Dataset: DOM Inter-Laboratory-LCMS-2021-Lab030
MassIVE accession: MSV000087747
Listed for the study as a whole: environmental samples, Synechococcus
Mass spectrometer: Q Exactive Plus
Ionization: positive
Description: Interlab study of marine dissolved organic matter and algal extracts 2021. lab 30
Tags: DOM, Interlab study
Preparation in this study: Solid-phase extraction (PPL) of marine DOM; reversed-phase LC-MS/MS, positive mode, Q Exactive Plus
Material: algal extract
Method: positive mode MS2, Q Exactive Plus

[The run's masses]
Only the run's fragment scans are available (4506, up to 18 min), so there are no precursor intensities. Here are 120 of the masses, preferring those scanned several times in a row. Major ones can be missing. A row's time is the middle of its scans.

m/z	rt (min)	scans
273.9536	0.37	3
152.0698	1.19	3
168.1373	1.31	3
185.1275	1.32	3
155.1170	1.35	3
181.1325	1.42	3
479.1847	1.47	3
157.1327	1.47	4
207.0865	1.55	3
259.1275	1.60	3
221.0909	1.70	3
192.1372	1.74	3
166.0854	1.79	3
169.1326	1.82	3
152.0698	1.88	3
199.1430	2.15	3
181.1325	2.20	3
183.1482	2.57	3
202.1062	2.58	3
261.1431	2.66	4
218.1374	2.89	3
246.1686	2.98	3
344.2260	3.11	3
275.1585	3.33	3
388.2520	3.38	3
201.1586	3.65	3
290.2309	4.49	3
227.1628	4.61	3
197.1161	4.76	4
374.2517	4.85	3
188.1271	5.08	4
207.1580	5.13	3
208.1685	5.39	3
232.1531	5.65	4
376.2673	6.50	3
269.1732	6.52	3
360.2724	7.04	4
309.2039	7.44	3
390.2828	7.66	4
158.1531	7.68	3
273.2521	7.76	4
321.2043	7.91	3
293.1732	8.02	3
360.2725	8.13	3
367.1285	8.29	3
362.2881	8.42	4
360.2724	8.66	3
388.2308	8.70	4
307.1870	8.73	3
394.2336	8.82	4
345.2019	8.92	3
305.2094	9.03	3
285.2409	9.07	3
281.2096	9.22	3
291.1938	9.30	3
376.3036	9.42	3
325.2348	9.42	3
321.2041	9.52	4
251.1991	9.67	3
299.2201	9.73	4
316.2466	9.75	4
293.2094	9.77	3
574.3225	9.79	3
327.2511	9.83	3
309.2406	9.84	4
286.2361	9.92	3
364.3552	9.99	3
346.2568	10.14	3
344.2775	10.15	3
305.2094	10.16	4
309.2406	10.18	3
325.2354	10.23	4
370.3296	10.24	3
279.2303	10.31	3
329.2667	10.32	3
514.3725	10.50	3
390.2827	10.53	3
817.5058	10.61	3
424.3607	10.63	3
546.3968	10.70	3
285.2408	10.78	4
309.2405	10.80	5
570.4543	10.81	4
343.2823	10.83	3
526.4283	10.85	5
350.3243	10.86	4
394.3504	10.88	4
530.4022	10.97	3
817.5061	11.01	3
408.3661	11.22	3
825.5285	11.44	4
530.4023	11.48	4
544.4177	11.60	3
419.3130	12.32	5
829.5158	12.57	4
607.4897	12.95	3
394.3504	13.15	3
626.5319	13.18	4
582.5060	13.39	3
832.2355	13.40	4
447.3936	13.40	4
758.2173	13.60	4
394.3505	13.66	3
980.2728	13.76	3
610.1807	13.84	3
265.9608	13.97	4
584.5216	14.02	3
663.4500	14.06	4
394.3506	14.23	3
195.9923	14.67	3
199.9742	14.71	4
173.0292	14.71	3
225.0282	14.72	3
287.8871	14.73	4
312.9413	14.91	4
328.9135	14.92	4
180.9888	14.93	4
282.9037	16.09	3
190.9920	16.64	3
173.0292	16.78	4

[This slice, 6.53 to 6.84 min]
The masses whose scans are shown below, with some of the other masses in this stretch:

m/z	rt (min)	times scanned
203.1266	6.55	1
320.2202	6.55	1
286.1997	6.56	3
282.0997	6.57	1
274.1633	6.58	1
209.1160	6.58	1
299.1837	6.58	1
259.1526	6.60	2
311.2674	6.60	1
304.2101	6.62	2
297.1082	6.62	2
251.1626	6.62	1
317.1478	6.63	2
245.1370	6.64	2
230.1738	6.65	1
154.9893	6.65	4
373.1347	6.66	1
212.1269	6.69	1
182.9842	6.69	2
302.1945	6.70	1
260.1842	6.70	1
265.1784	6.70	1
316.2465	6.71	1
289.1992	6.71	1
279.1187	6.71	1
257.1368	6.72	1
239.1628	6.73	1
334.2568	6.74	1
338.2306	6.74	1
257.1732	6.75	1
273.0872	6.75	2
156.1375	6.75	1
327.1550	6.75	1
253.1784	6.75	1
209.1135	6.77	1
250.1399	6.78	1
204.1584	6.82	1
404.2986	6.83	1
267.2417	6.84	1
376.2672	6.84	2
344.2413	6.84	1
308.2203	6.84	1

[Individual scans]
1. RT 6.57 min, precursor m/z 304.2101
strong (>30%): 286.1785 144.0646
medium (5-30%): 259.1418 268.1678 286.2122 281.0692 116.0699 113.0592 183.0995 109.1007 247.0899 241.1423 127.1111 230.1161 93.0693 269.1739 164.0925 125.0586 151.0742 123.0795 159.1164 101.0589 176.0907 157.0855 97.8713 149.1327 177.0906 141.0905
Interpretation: The ion is C15H30NO5+. Another ion of the same compound would help confirm this.

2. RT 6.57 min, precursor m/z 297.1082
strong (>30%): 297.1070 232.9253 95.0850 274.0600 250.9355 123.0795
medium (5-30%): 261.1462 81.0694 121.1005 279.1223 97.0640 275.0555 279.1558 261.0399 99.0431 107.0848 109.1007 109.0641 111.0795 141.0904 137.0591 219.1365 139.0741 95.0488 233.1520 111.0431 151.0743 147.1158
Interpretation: By mass alone: 151.0743 C9H11O2+, 147.1158 C11H15+, 141.0904 C8H13O2+, 137.0591 C8H9O2+, 123.0795 C8H11O+, 121.1005 C9H13+, 111.0795 C7H11O+, 111.0431 C6H7O2+, 109.1007 C8H13+, 109.0641 C7H9O+, 107.0848 C8H11+, 99.0431 C5H7O2+, 97.0640 C6H9O+, 95.0850 C7H11+, 95.0488 C6H7O+, 81.0694 C6H9+.

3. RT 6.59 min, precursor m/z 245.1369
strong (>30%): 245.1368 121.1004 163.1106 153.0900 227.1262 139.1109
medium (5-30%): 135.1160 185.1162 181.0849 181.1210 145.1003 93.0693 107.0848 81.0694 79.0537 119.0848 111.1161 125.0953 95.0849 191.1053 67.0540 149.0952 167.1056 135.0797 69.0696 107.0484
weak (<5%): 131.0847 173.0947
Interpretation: The ion is C12H21O5+. Confidence 1.00.
Peak formulas, by exact mass:
67.0540 = C5H7+ (C7H14O5 lost)
69.0696 = C5H9+ (C7H12O5 lost)
79.0537 = C6H7+ (C6H14O5 lost)
81.0694 = C6H9+ (C6H12O5 lost)
93.0693 = C7H9+ (C5H12O5 lost)
95.0849 = C7H11+ (C5H10O5 lost)
107.0484 = C7H7O+
107.0848 = C8H11+ (C4H10O5 lost)
111.1161 = C8H15+ (C4H6O5 lost)
119.0848 = C9H11+
121.1004 = C9H13+ (C3H8O5 lost)
125.0953 = C8H13O+ (C4H8O4 lost)
131.0847 = C10H11+
135.0797 = C9H11O+
135.1160 = C10H15+ (C2H6O5 lost)
139.1109 = C9H15O+ (C3H6O4 lost)
145.1003 = C11H13+
149.0952 = C10H13O+
153.0900 = C9H13O2+ (C3H8O3 lost)
163.1106 = C11H15O+
167.1056 = C10H15O2+ (C2H6O3 lost)
173.0947 = C12H13O+
181.0849 = C10H13O3+
181.1210 = C11H17O2+ (CH2O2 + H2O lost)
185.1162 = C10H17O3+ (C2H4O2 lost)
191.1053 = C12H15O2+ (3 H2O lost)
227.1262 = C12H19O4+ (H2O lost)
245.1368 = C12H21O5+ precursor

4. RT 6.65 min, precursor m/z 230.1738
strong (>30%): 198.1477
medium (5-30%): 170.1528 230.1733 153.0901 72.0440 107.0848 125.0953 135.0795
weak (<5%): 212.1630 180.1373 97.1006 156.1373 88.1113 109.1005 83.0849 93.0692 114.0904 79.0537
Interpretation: Ion C12H24NO3+, likely [M+H]+ of C12H23NO3; structure open. Confidence 0.78.
Peak formulas, by exact mass:
72.0440 = C3H6NO+ (C9H18O2 lost)
107.0848 = C8H11+
125.0953 = C8H13O+ (C4H11NO2 lost)
135.0795 = C9H11O+
153.0901 = C9H13O2+
170.1528 = C10H20NO+ (C2H4O2 lost)
198.1477 = C11H20NO2+ (CH4O lost)
230.1733 = C12H24NO3+ precursor

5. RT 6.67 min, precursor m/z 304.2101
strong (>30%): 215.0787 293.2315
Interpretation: The ion is C15H30NO5+. Another ion of the same compound would help confirm this.

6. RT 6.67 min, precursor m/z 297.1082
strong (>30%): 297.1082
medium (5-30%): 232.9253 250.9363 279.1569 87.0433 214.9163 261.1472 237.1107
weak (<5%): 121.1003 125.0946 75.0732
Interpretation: The ion is C13H22KO5+. Another ion of the same compound would help confirm this.

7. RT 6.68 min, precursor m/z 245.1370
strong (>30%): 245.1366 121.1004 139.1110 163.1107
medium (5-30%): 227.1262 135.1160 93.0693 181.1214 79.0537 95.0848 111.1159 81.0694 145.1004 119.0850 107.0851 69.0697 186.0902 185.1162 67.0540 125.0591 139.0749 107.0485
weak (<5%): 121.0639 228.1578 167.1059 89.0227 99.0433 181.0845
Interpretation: The ion is C12H21O5+. Confidence 1.00.
Peak formulas, by exact mass:
67.0540 = C5H7+ (C7H14O5 lost)
69.0697 = C5H9+ (C7H12O5 lost)
79.0537 = C6H7+ (C6H14O5 lost)
81.0694 = C6H9+ (C6H12O5 lost)
93.0693 = C7H9+ (C5H12O5 lost)
95.0848 = C7H11+ (C5H10O5 lost)
107.0485 = C7H7O+
107.0851 = C8H11+ (C4H10O5 lost)
111.1159 = C8H15+ (C4H6O5 lost)
119.0850 = C9H11+
121.0639 = C8H9O+
121.1004 = C9H13+ (C3H8O5 lost)
125.0591 = C7H9O2+ (C5H12O3 lost)
135.1160 = C10H15+ (C2H6O5 lost)
139.0749 = C8H11O2+ (C4H10O3 lost)
139.1110 = C9H15O+ (C3H6O4 lost)
145.1004 = C11H13+
163.1107 = C11H15O+
181.1214 = C11H17O2+ (CH2O2 + H2O lost)
185.1162 = C10H17O3+ (C2H4O2 lost)
227.1262 = C12H19O4+ (H2O lost)
245.1366 = C12H21O5+ precursor

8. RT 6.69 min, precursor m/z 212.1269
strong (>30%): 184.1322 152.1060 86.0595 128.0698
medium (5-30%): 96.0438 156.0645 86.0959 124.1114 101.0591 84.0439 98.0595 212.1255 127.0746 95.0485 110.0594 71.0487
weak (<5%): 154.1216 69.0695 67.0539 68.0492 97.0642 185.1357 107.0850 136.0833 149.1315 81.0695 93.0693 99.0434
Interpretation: The ion is C11H18NO3+. Confidence 0.98. Likely class: Carboxylic acids and derivatives.
Peak formulas, by exact mass:
69.0695 = C5H9+ (C6H9NO3 lost)
71.0487 = C4H7O+ (C7H11NO2 lost)
84.0439 = C4H6NO+ (C7H12O2 lost)
86.0595 = C4H8NO+ (C7H10O2 lost)
86.0959 = C5H12N+ (C6H6O3 lost)
95.0485 = C6H7O+ (C5H11NO2 lost)
96.0438 = C5H6NO+ (C6H12O2 lost)
98.0595 = C5H8NO+ (C6H10O2 lost)
101.0591 = C5H9O2+ (C6H9NO lost)
110.0594 = C6H8NO+ (C5H10O2 lost)
124.1114 = C8H14N+ (C3H4O3 lost)
127.0746 = C7H11O2+ (C4H7NO lost)
128.0698 = C6H10NO2+ (C5H8O lost)
152.1060 = C9H14NO+ (C2H4O2 lost)
154.1216 = C9H16NO+ (C2H2O2 lost)
156.0645 = C7H10NO3+ (C4H8 lost)
184.1322 = C10H18NO2+ (CO lost)
212.1255 = C11H18NO3+ precursor

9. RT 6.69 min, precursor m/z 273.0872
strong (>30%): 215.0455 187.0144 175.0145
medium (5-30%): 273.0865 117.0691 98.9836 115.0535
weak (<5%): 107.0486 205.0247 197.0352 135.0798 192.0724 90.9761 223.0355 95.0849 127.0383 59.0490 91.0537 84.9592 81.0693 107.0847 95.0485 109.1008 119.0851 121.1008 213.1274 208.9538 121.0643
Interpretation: Ion formula probably C12H18O5P+. Confidence 0.78.
Peak formulas, by exact mass:
98.9836 = H4O4P+ (C12H14O lost)
115.0535 = C9H7+
117.0691 = C9H9+ (C3H9O5P lost)
175.0145 = C6H8O4P+ (C6H10O lost)
187.0144 = C7H8O4P+ (C5H10O lost)
215.0455 = C9H12O4P+ (C3H6O lost)
273.0865 = C12H18O5P+ precursor

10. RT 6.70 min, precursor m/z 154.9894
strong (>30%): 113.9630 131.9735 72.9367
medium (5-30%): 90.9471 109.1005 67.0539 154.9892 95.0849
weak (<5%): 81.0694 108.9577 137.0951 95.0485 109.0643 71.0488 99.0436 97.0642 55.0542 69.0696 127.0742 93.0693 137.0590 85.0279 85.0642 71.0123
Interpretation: Likely inorganic or metal-containing ion. Confidence 0.80.

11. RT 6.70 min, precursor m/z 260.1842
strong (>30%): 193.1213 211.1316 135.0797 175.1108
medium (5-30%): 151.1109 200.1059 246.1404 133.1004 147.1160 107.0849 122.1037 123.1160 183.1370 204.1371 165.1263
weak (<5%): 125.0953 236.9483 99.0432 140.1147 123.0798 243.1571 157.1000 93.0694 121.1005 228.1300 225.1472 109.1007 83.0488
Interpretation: Ion C13H26NO4+, likely [M+NH4]+ of C13H22O4; structure open. Confidence 0.99.
Peak formulas, by exact mass:
93.0694 = C7H9+
99.0432 = C5H7O2+ (C8H19NO2 lost)
107.0849 = C8H11+
121.1005 = C9H13+
123.0798 = C8H11O+
123.1160 = C9H15+ (C4H11NO4 lost)
125.0953 = C8H13O+ (C5H13NO3 lost)
133.1004 = C10H13+
135.0797 = C9H11O+
147.1160 = C11H15+
151.1109 = C10H15O+
157.1000 = C12H13+
165.1263 = C11H17O+
175.1108 = C12H15O+
183.1370 = C11H19O2+ (C2H7NO2 lost)
193.1213 = C12H17O2+
211.1316 = C12H19O3+
243.1571 = C13H23O4+ (NH3 lost)

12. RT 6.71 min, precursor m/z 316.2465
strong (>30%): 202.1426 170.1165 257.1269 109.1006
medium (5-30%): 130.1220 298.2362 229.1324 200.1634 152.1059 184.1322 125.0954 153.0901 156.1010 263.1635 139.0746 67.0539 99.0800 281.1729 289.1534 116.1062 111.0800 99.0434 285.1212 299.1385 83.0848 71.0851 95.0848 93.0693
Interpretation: Ion formula probably C17H34NO4+. Confidence 0.82.
Peak formulas, by exact mass:
67.0539 = C5H7+
71.0851 = C5H11+
83.0848 = C6H11+
93.0693 = C7H9+
95.0848 = C7H11+
99.0434 = C5H7O2+
99.0800 = C6H11O+
109.1006 = C8H13+
111.0800 = C7H11O+
116.1062 = C6H14NO+
125.0954 = C8H13O+ (C9H21NO3 lost)
130.1220 = C7H16NO+ (C10H18O3 lost)
139.0746 = C8H11O2+
152.1059 = C9H14NO+
153.0901 = C9H13O2+
156.1010 = C8H14NO2+ (C9H20O2 lost)
170.1165 = C9H16NO2+ (C8H18O2 lost)
184.1322 = C10H18NO2+ (C7H16O2 lost)
200.1634 = C11H22NO2+ (C6H12O2 lost)
202.1426 = C10H20NO3+ (C7H14O lost)
298.2362 = C17H32NO3+ (H2O lost)

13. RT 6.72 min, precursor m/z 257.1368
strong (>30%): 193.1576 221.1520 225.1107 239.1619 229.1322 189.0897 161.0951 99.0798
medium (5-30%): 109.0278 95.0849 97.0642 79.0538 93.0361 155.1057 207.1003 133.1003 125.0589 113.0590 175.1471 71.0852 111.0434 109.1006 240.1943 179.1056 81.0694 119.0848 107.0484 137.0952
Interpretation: Mass differences fit CH4O to 225.1107, C6H10O5 to 95.0849. By mass alone: 155.1057 C9H15O2+, 137.0952 C9H13O+, 133.1003 C10H13+, 125.0589 C7H9O2+, 119.0848 C9H11+, 113.0590 C6H9O2+, 111.0434 C6H7O2+, 109.1006 C8H13+, 109.0278 C6H5O2+, 107.0484 C7H7O+, 99.0798 C6H11O+, 97.0642 C6H9O+, 95.0849 C7H11+, 81.0694 C6H9+, 79.0538 C6H7+, 71.0852 C5H11+.

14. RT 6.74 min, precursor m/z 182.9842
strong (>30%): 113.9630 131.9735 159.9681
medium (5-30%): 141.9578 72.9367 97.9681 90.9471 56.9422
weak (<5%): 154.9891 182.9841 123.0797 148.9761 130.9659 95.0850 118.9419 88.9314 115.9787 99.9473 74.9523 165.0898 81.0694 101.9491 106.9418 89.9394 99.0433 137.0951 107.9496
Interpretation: Likely inorganic or metal-containing ion. Confidence 0.80.

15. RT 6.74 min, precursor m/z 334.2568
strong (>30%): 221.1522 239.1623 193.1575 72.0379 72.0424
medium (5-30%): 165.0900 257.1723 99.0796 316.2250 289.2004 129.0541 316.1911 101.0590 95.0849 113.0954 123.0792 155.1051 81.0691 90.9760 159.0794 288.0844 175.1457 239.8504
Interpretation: Ion formula probably C17H36NO5+. Another ion of the same compound would help confirm this. Confidence 0.80.
Peak formulas, by exact mass:
81.0691 = C6H9+
95.0849 = C7H11+
99.0796 = C6H11O+
101.0590 = C5H9O2+
113.0954 = C7H13O+
123.0792 = C8H11O+
129.0541 = C6H9O3+
155.1051 = C9H15O2+
159.0794 = C11H11O+
165.0900 = C10H13O2+
221.1522 = C14H21O2+
239.1623 = C14H23O3+
257.1723 = C14H25O4+

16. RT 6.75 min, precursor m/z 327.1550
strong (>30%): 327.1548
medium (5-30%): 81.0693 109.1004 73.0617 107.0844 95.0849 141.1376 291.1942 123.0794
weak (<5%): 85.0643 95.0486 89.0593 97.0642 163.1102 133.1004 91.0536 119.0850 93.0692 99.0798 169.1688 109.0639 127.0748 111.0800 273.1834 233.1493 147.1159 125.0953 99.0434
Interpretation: Ion C15H28KO5+, likely [M+K]+ of C15H28O5; structure open. Another ion of the same compound would help confirm this. Confidence 0.85.
Peak formulas, by exact mass:
81.0693 = C6H9+
85.0643 = C5H9O+
89.0593 = C4H9O2+
91.0536 = C7H7+
93.0692 = C7H9+
95.0486 = C6H7O+
95.0849 = C7H11+
97.0642 = C6H9O+
99.0434 = C5H7O2+
99.0798 = C6H11O+
107.0844 = C8H11+
109.0639 = C7H9O+
109.1004 = C8H13+
111.0800 = C7H11O+
119.0850 = C9H11+
123.0794 = C8H11O+
125.0953 = C8H13O+
127.0748 = C7H11O2+
133.1004 = C10H13+
147.1159 = C11H15+
163.1102 = C11H15O+
327.1548 = C15H28KO5+ precursor

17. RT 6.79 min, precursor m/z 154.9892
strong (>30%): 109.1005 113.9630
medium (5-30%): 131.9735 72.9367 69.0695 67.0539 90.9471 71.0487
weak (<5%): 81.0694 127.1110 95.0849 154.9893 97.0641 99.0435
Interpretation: Likely iron adduct ion: FeC4H7N2O+. This scan alone may not settle the call. Confidence 0.93.

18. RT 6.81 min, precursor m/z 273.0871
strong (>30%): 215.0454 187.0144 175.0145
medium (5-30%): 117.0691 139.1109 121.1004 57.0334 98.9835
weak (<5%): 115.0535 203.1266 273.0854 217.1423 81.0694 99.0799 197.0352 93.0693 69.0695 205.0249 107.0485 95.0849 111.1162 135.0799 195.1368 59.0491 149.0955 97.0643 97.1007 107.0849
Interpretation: Ion formula probably C12H18O5P+. Confidence 0.78.
Peak formulas, by exact mass:
57.0334 = C3H5O+
98.9835 = H4O4P+ (C12H14O lost)
115.0535 = C9H7+
117.0691 = C9H9+ (C3H9O5P lost)
121.1004 = C9H13+ (C3H5O5P lost)
139.1109 = C9H15O+ (C3H3O4P lost)
175.0145 = C6H8O4P+ (C6H10O lost)
187.0144 = C7H8O4P+ (C5H10O lost)
215.0454 = C9H12O4P+ (C3H6O lost)
273.0854 = C12H18O5P+ precursor

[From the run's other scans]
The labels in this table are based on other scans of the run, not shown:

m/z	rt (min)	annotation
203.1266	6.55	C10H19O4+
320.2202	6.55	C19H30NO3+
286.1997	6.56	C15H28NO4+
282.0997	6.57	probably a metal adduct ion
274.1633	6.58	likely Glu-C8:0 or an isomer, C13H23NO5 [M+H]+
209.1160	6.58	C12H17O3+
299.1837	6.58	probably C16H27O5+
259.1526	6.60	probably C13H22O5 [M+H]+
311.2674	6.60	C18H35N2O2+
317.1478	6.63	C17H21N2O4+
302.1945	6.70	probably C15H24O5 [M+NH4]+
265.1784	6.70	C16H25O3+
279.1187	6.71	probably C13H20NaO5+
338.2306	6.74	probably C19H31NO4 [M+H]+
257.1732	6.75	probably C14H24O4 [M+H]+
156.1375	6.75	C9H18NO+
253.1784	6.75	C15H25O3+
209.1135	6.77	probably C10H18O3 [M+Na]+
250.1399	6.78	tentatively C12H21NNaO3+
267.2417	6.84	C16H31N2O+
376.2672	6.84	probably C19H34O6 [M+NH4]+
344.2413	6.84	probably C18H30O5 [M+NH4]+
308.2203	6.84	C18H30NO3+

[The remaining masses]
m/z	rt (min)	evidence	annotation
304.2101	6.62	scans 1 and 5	probably C15H30NO5+
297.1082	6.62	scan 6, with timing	probably [M+K]+ of the molecule that gives 259.1526 (C13H22O5)
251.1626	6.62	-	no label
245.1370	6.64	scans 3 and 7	C12H21O5+
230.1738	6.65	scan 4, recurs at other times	probably C12H23NO3 [M+H]+ (perhaps background, or a peak's tail)
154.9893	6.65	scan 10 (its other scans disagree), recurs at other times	probably an inorganic or metal-containing ion (perhaps background, or a peak's tail)
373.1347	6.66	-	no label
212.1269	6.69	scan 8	C11H18NO3+
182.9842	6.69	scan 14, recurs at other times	probably an inorganic or metal-containing ion (perhaps background, or a peak's tail)
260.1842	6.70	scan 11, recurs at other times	probably C13H22O4 [M+NH4]+ (perhaps background, or a peak's tail)
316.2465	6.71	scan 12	tentatively C17H34NO4+
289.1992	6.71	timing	probably [M+H]+ of the molecule that gives 327.1550 (C15H28O5)
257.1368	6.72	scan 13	no label
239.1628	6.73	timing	probably [M+H-H2O]+ of the molecule that gives 257.1732 (C14H24O4)
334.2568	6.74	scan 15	tentatively C17H36NO5+
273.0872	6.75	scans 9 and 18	tentatively C12H18O5P+
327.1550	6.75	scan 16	probably C15H28O5 [M+K]+
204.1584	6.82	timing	probably [M+NH4]+ of the molecule that gives 209.1135 (C10H18O3)
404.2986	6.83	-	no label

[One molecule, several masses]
- At 6.60 min, 2 masses probably come from one molecule, C13H22O5: 259.1526 [M+H]+ and 297.1082 [M+K]+.
- At 6.75 min, 2 masses probably come from one molecule, C14H24O4: 257.1732 [M+H]+ and 239.1628 [M+H-H2O]+.
- At 6.75 min, 2 masses probably come from one molecule, C15H28O5: 327.1550 [M+K]+ and 289.1992 [M+H]+.
- At 6.77 min, 2 masses probably come from one molecule, C10H18O3: 209.1135 [M+Na]+ and 204.1584 [M+NH4]+.